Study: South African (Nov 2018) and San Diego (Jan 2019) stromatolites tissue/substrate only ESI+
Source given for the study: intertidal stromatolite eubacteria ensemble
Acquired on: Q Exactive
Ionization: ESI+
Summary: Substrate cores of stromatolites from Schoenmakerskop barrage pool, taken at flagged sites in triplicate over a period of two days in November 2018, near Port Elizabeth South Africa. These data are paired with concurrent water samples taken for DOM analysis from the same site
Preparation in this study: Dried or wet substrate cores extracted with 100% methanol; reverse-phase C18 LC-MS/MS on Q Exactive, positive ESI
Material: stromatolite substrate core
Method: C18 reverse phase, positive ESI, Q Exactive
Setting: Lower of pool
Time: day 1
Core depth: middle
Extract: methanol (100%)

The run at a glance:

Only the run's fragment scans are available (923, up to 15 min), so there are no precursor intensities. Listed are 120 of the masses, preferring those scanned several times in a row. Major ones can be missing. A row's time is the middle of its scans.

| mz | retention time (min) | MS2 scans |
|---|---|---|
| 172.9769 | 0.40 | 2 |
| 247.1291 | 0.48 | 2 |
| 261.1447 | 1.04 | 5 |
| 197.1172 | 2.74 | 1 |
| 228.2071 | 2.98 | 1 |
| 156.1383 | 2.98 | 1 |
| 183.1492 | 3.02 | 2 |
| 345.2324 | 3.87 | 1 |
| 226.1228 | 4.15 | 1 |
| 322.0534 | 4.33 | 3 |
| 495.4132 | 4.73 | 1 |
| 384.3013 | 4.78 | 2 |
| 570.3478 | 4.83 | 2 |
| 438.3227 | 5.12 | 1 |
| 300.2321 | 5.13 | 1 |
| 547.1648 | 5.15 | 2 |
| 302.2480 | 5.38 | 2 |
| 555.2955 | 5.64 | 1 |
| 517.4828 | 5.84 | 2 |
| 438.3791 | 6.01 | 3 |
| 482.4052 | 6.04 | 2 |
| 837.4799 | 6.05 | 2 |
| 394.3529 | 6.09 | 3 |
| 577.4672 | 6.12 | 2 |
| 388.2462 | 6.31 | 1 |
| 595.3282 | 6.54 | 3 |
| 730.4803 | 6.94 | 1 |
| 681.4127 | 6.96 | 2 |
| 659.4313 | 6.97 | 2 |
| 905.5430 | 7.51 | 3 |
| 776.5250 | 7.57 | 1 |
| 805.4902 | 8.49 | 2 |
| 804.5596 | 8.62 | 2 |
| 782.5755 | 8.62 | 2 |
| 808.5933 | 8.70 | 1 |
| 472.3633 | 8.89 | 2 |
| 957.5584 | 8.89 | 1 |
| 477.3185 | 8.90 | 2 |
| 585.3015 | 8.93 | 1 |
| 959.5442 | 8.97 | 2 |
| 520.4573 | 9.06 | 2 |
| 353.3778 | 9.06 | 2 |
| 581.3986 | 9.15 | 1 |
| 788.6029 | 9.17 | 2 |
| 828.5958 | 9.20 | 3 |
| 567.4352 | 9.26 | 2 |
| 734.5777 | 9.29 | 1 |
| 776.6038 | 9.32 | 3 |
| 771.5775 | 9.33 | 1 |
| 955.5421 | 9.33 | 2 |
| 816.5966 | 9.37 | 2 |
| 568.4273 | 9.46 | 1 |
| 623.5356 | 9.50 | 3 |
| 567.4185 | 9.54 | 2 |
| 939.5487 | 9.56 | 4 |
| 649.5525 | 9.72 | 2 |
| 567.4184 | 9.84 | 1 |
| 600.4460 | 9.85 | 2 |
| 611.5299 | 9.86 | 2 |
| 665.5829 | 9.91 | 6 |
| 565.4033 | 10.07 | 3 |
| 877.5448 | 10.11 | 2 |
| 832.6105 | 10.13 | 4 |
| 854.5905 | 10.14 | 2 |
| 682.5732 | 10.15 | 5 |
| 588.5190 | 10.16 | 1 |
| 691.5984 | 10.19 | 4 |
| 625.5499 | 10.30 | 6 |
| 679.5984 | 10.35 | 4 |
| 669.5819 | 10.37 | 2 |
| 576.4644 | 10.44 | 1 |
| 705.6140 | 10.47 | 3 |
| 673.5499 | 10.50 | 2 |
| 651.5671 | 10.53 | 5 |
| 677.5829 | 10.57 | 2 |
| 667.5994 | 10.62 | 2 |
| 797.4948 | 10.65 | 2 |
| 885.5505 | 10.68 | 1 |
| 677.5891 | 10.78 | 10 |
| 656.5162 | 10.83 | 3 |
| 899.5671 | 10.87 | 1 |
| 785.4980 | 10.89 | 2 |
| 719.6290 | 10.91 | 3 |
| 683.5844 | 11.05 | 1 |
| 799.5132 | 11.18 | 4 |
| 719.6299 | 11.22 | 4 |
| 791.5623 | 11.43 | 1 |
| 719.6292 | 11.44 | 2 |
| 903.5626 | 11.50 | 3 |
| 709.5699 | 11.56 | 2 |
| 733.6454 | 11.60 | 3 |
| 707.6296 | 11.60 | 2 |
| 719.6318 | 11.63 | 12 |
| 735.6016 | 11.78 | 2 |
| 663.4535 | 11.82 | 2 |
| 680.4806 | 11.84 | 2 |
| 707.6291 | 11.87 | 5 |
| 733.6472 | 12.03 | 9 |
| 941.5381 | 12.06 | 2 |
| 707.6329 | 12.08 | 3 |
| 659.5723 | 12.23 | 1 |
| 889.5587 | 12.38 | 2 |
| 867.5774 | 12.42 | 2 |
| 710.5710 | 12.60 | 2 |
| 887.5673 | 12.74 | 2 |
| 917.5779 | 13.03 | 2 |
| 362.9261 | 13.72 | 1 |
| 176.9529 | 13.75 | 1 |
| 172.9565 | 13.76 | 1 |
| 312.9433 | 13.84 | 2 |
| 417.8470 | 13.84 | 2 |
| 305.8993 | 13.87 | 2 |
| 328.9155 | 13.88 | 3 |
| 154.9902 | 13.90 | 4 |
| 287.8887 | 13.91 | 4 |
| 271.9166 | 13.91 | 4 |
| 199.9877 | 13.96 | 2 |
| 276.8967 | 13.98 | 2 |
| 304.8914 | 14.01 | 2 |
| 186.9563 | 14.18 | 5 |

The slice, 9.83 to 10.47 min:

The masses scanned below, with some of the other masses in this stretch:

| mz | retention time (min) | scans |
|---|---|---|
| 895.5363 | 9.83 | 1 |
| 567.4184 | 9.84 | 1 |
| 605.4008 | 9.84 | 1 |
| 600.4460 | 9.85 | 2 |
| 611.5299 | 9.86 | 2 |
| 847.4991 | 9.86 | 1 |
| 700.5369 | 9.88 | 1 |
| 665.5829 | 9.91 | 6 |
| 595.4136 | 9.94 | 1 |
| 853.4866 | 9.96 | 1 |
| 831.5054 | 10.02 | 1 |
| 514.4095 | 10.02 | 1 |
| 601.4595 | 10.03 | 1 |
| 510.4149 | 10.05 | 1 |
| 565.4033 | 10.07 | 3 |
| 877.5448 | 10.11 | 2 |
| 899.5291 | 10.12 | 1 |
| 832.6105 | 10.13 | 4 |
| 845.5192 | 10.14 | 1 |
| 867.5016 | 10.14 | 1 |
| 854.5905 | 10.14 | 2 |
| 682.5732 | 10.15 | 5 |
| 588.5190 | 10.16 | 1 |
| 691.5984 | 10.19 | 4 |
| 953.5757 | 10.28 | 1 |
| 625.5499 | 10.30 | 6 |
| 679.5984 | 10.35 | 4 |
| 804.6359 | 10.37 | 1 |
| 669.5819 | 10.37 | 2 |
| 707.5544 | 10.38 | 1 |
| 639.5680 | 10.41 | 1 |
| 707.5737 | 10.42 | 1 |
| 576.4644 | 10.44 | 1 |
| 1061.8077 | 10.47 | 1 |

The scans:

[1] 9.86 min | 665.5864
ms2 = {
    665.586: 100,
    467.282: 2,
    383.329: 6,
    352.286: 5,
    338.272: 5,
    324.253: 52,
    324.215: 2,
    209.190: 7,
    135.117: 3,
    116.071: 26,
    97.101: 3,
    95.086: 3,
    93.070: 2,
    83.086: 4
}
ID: By mass alone: 135.117 C10H15+, 116.071 C5H10NO2+, 97.101 C7H13+, 95.086 C7H11+, 83.086 C6H11+.

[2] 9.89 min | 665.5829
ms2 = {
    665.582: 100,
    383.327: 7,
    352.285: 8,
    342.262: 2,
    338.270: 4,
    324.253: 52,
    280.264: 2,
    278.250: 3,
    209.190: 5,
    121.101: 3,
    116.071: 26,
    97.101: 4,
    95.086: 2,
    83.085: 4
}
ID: Ranked ion formulas (unconfirmed): C40H77N2O5+ 0.43. By mass alone: 121.101 C9H13+, 116.071 C5H10NO2+, 97.101 C7H13+, 83.085 C6H11+.

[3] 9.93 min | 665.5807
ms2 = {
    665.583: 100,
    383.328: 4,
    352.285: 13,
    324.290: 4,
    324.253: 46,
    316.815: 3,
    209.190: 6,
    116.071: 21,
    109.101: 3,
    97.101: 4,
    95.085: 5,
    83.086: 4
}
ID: Ranked ion formulas (unconfirmed): C40H77N2O5+ 0.20. By mass alone: 116.071 C5H10NO2+, 109.101 C8H13+, 97.101 C7H13+, 95.085 C7H11+, 83.086 C6H11+.

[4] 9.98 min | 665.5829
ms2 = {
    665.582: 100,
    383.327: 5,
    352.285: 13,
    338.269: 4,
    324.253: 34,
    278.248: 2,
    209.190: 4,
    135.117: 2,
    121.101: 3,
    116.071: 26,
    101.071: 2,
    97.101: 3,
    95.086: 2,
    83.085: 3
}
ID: Ranked ion formulas (unconfirmed): C40H77N2O5+ 0.63. If C40H77N2O5+: peaks explained: 383.327 C22H43N2O3+, 352.285 C21H38NO3+, 338.269 C20H36NO3+, 324.253 C19H34NO3+, 278.248 C18H32NO+, 209.190 C14H25O+, 135.117 C10H15+, 121.101 C9H13+, 116.071 C5H10NO2+, 101.071 C4H9N2O+, 97.101 C7H13+, 95.086 C7H11+, 83.085 C6H11+.

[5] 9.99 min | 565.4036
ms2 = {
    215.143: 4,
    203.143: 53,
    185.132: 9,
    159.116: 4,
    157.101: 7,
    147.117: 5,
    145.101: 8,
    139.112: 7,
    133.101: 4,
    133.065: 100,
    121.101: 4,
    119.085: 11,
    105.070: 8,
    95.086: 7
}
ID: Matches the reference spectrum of Canthaxanthin (Euglenanone). Formula C40H52O2, ion [M+H]+, structure CC(C=CC=C(C)C=CC1=C(C)C(=O)CCC1(C)C)=CC=CC=C(C)C=CC=C(C)C=CC1=C(C)C(=O)CCC1(C)C.
Peak assignments: 95.086 C7H11+; 105.070 C8H9+; 119.085 C9H11+; 121.101 C9H13+; 133.065 C9H9O+; 133.101 C10H13+; 139.112 C9H15O+; 145.101 C11H13+; 147.117 C11H15+; 157.101 C12H13+; 159.116 C12H15+; 185.132 C14H17+; 203.143 C14H19O+; 215.143 C15H19O+

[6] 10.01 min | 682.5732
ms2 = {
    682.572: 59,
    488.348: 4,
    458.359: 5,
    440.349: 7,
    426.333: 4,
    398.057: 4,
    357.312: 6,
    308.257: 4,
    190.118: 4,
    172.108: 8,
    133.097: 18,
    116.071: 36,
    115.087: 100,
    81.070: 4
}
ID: Likely formula C39H75N3O6 ([M+H]+, ion C39H76N3O6+). Likely class: Carboxylic acids and derivatives.
Structure candidates for C39H75N3O6 [M+H]+, most likely first: CC(C)CCCCCCCCCCCC(=O)OC(CCCCCCCCCCCC(C)C)CC(=O)NCC(=O)NC(CCCN)C(=O)O (in silico), p=0.21; not listed, p=0.79
Peak assignments: 115.087 C5H11N2O+; 116.071 C5H10NO2+; 133.097 C5H13N2O2+; 172.108 C7H14N3O2+; 308.257 C19H34NO2+; 357.312 C20H41N2O3+; 440.349 C24H46N3O4+; 458.359 C24H48N3O5+; 682.572 C39H76N3O6+ (precursor)

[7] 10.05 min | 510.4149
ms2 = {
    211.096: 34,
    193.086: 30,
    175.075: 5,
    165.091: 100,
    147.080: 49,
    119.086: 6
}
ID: Tentative composition C28H57NNaO5+. Another ion of the same compound would help confirm this.
Peak assignments: 119.086 C9H11+; 147.080 C10H11O+; 165.091 C10H13O2+

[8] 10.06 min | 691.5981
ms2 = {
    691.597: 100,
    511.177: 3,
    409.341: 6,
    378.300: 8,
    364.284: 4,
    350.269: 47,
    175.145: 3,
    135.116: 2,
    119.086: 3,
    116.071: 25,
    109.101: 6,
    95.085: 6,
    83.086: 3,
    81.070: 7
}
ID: Ranked ion formulas (unconfirmed): C42H79N2O5+ 0.57. If C42H79N2O5+: assigned product ions: 409.341 C24H45N2O3+, 378.300 C23H40NO3+, 364.284 C22H38NO3+, 350.269 C21H36NO3+, 175.145 C8H19N2O2+, 135.116 C10H15+, 119.086 C9H11+, 116.071 C5H10NO2+, 109.101 C8H13+, 95.085 C7H11+, 83.086 C6H11+, 81.070 C6H9+.

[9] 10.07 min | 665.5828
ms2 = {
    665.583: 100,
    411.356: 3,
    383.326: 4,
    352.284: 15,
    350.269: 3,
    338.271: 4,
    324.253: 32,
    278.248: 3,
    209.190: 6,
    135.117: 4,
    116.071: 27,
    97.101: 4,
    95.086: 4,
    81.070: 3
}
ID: Ranked ion formulas (unconfirmed): C40H77N2O5+ 0.34. By mass alone: 135.117 C10H15+, 116.071 C5H10NO2+, 97.101 C7H13+, 95.086 C7H11+, 81.070 C6H9+.

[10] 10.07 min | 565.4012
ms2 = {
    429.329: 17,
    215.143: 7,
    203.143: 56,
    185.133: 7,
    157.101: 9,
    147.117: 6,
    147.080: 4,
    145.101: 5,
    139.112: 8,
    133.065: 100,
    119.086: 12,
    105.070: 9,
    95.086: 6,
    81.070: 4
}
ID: [M+H]+ of Canthaxanthin (Euglenanone) (C40H52O2); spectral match. CC(C=CC=C(C)C=CC1=C(C)C(=O)CCC1(C)C)=CC=CC=C(C)C=CC=C(C)C=CC1=C(C)C(=O)CCC1(C)C A positional isomer or stereoisomer could give the same spectrum.
Peak assignments: 81.070 C6H9+; 95.086 C7H11+; 105.070 C8H9+; 119.086 C9H11+; 133.065 C9H9O+; 139.112 C9H15O+ (piece *C1=C(C)C(=O)CCC1(C)C); 145.101 C11H13+; 147.080 C10H11O+; 147.117 C11H15+; 157.101 C12H13+; 185.133 C14H17+; 203.143 C14H19O+ (piece *C=C(C)C=CC1=C(C)C(=O)CCC1(C)C); 215.143 C15H19O+

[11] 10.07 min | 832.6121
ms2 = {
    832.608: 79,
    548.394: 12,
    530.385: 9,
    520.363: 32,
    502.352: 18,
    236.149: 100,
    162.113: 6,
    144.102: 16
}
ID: [M+H]+ of DGTS 42:10, C52H81NO7 (rule-based lipid annotation). Only the total of carbons and double bonds is known.
Peak assignments: 144.102 C7H14NO2+; 162.113 C7H16NO3+; 236.149 C10H22NO5+; 502.352 C30H48NO5+; 520.363 C30H50NO6+; 530.385 C32H52NO5+; 548.394 C32H54NO6+; 832.608 C52H82NO7+ (precursor)

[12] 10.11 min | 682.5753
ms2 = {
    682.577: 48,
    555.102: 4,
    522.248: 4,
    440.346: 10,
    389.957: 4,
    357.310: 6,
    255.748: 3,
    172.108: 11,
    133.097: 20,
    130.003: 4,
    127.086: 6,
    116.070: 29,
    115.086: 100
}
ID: Likely formula C39H75N3O6 ([M+H]+, ion C39H76N3O6+).
Structure candidates for C39H75N3O6 [M+H]+, most likely first: CC(C)CCCCCCCCCCCC(=O)OC(CCCCCCCCCCCC(C)C)CC(=O)NCC(=O)NC(CCCN)C(=O)O (in silico), p=0.21; not listed, p=0.79
Peak assignments: 115.086 C5H11N2O+; 116.070 C5H10NO2+; 127.086 C6H11N2O+; 133.097 C5H13N2O2+; 172.108 C7H14N3O2+; 357.310 C20H41N2O3+; 440.346 C24H46N3O4+; 682.577 C39H76N3O6+ (precursor)

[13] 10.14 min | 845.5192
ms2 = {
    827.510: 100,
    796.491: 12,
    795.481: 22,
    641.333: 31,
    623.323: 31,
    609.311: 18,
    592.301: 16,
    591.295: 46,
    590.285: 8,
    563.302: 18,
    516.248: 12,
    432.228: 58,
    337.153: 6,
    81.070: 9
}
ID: Mass differences fit H2O to 827.510. By mass alone: 81.070 C6H9+.

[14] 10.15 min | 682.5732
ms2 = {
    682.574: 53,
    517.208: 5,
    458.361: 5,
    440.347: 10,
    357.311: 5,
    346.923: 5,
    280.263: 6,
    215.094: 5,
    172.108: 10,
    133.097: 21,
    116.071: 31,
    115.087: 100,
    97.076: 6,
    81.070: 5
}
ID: Likely formula C39H75N3O6 ([M+H]+, ion C39H76N3O6+). Likely class: Carboxylic acids and derivatives.
Structure candidates for C39H75N3O6 [M+H]+, most likely first: CC(C)CCCCCCCCCCCC(=O)OC(CCCCCCCCCCCC(C)C)CC(=O)NCC(=O)NC(CCCN)C(=O)O (in silico), p=0.21; not listed, p=0.79
Peak assignments: 81.070 C6H9+; 97.076 C5H9N2+; 115.087 C5H11N2O+; 116.071 C5H10NO2+; 133.097 C5H13N2O2+; 172.108 C7H14N3O2+; 280.263 C18H34NO+; 357.311 C20H41N2O3+; 440.347 C24H46N3O4+; 682.574 C39H76N3O6+ (precursor)

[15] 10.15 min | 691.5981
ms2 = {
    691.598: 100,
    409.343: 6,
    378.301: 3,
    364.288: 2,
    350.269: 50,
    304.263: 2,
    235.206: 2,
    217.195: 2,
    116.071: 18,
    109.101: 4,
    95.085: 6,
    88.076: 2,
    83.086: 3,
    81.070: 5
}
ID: Ranked ion formulas (unconfirmed): C42H79N2O5+ 0.39. By mass alone: 116.071 C5H10NO2+, 109.101 C8H13+, 95.085 C7H11+, 83.086 C6H11+, 81.070 C6H9+.

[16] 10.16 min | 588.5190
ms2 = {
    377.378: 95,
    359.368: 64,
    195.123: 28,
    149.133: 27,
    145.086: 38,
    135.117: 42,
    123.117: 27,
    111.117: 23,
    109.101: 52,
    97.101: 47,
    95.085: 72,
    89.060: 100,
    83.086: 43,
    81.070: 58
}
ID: Likely formula C34H66O6 ([M+NH4]+, ion C34H70NO6+).
Peak assignments: 81.070 C6H9+; 83.086 C6H11+; 95.085 C7H11+; 97.101 C7H13+; 109.101 C8H13+; 111.117 C8H15+; 123.117 C9H15+; 135.117 C10H15+; 145.086 C7H13O3+; 149.133 C11H17+; 195.123 C8H19O5+

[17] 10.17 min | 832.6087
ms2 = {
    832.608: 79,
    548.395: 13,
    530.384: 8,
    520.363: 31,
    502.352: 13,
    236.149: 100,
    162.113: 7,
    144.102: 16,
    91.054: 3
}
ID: Level 3: DGTS 42:10 | C52H81NO7 | [M+H]+.
Peak assignments: 144.102 C7H14NO2+; 162.113 C7H16NO3+; 236.149 C10H22NO5+; 502.352 C30H48NO5+; 520.363 C30H50NO6+; 530.384 C32H52NO5+; 548.395 C32H54NO6+; 832.608 C52H82NO7+ (precursor)

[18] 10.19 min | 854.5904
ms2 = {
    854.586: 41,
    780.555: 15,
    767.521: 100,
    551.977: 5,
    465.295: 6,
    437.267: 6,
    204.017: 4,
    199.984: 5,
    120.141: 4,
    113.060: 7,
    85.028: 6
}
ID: Appears at about the same time as scan 11, and together they fit one molecule, C52H81NO7, as [M+H]+ there and [M+Na]+ here. That would make the ion C52H81NNaO7+.
Peak assignments: 85.028 C4H5O2+; 113.060 C6H9O2+; 465.295 C28H42NaO4+; 854.586 C52H81NNaO7+ (precursor)

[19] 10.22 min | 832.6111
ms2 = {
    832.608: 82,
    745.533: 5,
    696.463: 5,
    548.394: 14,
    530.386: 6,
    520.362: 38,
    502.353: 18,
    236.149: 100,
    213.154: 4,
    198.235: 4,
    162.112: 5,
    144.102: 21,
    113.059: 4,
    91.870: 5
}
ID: Fragments are those of a DGTS or DGTA betaine lipid. Mass fits DGTS 42:10, C52H81NO7, as [M+H]+.
Peak assignments: 144.102 C7H14NO2+; 162.112 C7H16NO3+; 236.149 C10H22NO5+; 502.353 C30H48NO5+; 520.362 C30H50NO6+; 530.386 C32H52NO5+; 548.394 C32H54NO6+; 832.608 C52H82NO7+ (precursor)

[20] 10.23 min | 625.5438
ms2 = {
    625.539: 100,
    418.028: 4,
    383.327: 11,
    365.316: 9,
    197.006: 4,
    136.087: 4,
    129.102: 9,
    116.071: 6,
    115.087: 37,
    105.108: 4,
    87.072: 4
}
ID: By mass alone: 136.087 C7H10N3+, 129.102 C6H13N2O+, 116.071 C5H10NO2+, 115.087 C5H11N2O+.

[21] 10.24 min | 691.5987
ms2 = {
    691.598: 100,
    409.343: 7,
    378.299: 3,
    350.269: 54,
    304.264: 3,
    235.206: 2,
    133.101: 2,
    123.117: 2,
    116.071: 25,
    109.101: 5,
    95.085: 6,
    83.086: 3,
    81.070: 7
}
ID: Ranked ion formulas (unconfirmed): C42H79N2O5+ 0.45. By mass alone: 116.071 C5H10NO2+, 109.101 C8H13+, 95.085 C7H11+, 83.086 C6H11+, 81.070 C6H9+.

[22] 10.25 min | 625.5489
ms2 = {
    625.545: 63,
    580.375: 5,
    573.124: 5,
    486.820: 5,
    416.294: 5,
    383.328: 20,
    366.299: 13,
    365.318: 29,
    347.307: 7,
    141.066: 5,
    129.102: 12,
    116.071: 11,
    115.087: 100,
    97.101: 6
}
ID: Level 3: C37H72N2O5 | [M+H]+ | NAOrn with 2 chains, 32:0 in total or isomer. Sum composition; the individual chains are not resolved.
Peak assignments: 97.101 C7H13+; 115.087 C5H11N2O+; 116.071 C5H10NO2+; 141.066 C6H9N2O2+; 365.318 C22H41N2O2+; 366.299 C22H40NO3+; 383.328 C22H43N2O3+; 625.545 C37H73N2O5+ (precursor)

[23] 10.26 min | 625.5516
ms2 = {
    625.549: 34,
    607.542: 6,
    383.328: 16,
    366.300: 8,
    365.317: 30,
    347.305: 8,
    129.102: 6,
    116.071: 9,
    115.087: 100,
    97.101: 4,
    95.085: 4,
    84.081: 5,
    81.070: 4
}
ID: Likely formula C37H72N2O5 ([M+H]+, ion C37H73N2O5+). Likely class: Carboxylic acids and derivatives.
Structure candidates for C37H72N2O5 [M+H]+, most likely first: Ornithine-containing lipid, CC(C)CCCCCCCCCCCC(=O)OC(CCCCCCCCCCCC(C)C)CC(=O)NC(CCCN)C(=O)O, p=0.13; not listed, p=0.87
Peak assignments: 81.070 C6H9+; 84.081 C5H10N+; 97.101 C7H13+; 115.087 C5H11N2O+; 116.071 C5H10NO2+; 129.102 C6H13N2O+; 365.317 C22H41N2O2+; 366.300 C22H40NO3+; 383.328 C22H43N2O3+; 607.542 C37H71N2O4+ loss of H2O; 625.549 C37H73N2O5+ (precursor)

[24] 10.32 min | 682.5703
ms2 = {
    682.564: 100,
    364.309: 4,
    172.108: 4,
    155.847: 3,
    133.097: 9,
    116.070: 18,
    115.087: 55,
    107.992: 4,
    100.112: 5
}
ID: By mass alone: 133.097 C5H13N2O2+, 116.070 C5H10NO2+, 115.087 C5H11N2O+, 100.112 C6H14N+.

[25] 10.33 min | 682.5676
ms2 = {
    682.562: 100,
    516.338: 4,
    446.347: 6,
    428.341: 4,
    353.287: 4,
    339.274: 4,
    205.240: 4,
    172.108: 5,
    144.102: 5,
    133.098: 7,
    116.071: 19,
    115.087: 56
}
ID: By mass alone: 144.102 C7H14NO2+, 116.071 C5H10NO2+, 115.087 C5H11N2O+.

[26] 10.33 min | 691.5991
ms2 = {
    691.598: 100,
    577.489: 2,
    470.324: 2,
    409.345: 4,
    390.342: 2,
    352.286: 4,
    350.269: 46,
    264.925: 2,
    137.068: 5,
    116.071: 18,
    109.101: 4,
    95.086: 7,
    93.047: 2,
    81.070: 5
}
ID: By mass alone: 116.071 C5H10NO2+, 109.101 C8H13+, 95.086 C7H11+, 81.070 C6H9+.

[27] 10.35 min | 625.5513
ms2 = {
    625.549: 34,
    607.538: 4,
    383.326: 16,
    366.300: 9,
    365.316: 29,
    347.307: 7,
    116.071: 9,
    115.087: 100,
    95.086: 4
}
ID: Likely formula C37H72N2O5 ([M+H]+, ion C37H73N2O5+).
Structure candidates for C37H72N2O5 [M+H]+, most likely first: Ornithine-containing lipid, CC(C)CCCCCCCCCCCC(=O)OC(CCCCCCCCCCCC(C)C)CC(=O)NC(CCCN)C(=O)O, p=0.14; CCCCCCCCCCCCCCCC(=O)OC(CCCCCCCC)CCCCCCC(=O)NC(CCCN)C(=O)O, p=0.04; not listed, p=0.82
Peak assignments: 115.087 C5H11N2O+; 116.071 C5H10NO2+; 365.316 C22H41N2O2+; 366.300 C22H40NO3+; 383.326 C22H43N2O3+; 625.549 C37H73N2O5+ (precursor)

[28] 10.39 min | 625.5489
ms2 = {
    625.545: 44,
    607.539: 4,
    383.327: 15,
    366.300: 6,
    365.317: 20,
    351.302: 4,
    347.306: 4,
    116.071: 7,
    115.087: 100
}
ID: Likely formula C37H72N2O5 ([M+H]+, ion C37H73N2O5+).
Structure candidates for C37H72N2O5 [M+H]+, most likely first: Ornithine-containing lipid, CC(C)CCCCCCCCCCCC(=O)OC(CCCCCCCCCCCC(C)C)CC(=O)NC(CCCN)C(=O)O, p=0.14; CCCCCCCCCCCCCCCC(=O)OC(CCCCCCCC)CCCCCCC(=O)NC(CCCN)C(=O)O, p=0.04; not listed, p=0.82
Peak assignments: 115.087 C5H11N2O+; 116.071 C5H10NO2+; 351.302 C21H39N2O2+; 365.317 C22H41N2O2+; 366.300 C22H40NO3+; 383.327 C22H43N2O3+; 625.545 C37H73N2O5+ (precursor)

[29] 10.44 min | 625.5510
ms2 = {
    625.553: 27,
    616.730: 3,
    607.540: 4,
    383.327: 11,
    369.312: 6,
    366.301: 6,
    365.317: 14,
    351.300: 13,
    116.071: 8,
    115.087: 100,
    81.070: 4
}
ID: Likely formula C37H72N2O5 ([M+H]+, ion C37H73N2O5+).
Structure candidates for C37H72N2O5 [M+H]+, most likely first: Ornithine-containing lipid, CC(C)CCCCCCCCCCCC(=O)OC(CCCCCCCCCCCC(C)C)CC(=O)NC(CCCN)C(=O)O, p=0.14; CCCCCCCCCCCCCCCC(=O)OC(CCCCCCCC)CCCCCCC(=O)NC(CCCN)C(=O)O, p=0.04; not listed, p=0.82
Peak assignments: 115.087 C5H11N2O+; 116.071 C5H10NO2+; 351.300 C21H39N2O2+; 365.317 C22H41N2O2+; 366.301 C22H40NO3+; 369.312 C21H41N2O3+; 383.327 C22H43N2O3+; 625.553 C37H73N2O5+ (precursor)

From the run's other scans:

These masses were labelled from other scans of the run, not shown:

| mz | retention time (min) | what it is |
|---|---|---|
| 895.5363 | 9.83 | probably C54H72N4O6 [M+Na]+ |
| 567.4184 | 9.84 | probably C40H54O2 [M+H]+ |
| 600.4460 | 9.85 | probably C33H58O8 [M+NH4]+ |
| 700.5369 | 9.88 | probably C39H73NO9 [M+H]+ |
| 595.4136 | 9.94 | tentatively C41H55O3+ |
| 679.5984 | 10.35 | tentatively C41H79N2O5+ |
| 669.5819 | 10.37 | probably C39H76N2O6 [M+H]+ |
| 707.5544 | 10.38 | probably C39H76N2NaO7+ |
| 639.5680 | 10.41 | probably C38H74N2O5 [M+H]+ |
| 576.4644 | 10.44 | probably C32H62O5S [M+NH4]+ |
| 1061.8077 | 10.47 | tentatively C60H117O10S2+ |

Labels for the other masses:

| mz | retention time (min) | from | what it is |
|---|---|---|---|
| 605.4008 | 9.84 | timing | probably [M+Na]+ of the molecule that gives 600.4460 (C33H58O8) |
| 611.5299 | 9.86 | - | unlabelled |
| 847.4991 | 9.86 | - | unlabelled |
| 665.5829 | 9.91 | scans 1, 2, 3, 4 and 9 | unlabelled |
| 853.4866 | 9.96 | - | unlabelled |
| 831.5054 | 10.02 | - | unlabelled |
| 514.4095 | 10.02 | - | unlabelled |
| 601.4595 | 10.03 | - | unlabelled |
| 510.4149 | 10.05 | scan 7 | tentatively C28H57NNaO5+ |
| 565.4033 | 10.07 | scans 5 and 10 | putatively Canthaxanthin (Euglenanone), C40H52O2 [M+H]+ |
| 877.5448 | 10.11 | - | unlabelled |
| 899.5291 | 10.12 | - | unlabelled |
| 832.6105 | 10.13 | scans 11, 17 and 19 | DGTS 42:10, C52H81NO7 [M+H]+ |
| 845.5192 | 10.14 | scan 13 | unlabelled |
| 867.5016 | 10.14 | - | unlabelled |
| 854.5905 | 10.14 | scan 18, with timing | probably [M+Na]+ of the molecule that gives 832.6105 (DGTS 42:10) |
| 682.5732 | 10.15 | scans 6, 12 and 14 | probably C39H75N3O6 [M+H]+ |
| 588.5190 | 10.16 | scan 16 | probably C34H66O6 [M+NH4]+ |
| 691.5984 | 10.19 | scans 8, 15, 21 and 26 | unlabelled |
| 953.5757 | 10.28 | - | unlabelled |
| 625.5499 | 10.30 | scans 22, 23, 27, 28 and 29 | tentatively NAOrn with 2 chains, 32:0 in total or an isomer, C37H72N2O5 [M+H]+ |
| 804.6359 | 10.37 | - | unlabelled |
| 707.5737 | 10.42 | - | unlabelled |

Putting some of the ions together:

- At 9.85 min, 2 masses probably come from one molecule, C33H58O8: 600.4460 [M+NH4]+ and 605.4008 [M+Na]+.
- At 10.13 min, 2 masses probably come from one molecule, DGTS 42:10 (C52H81NO7): 832.6105 [M+H]+ and 854.5905 [M+Na]+.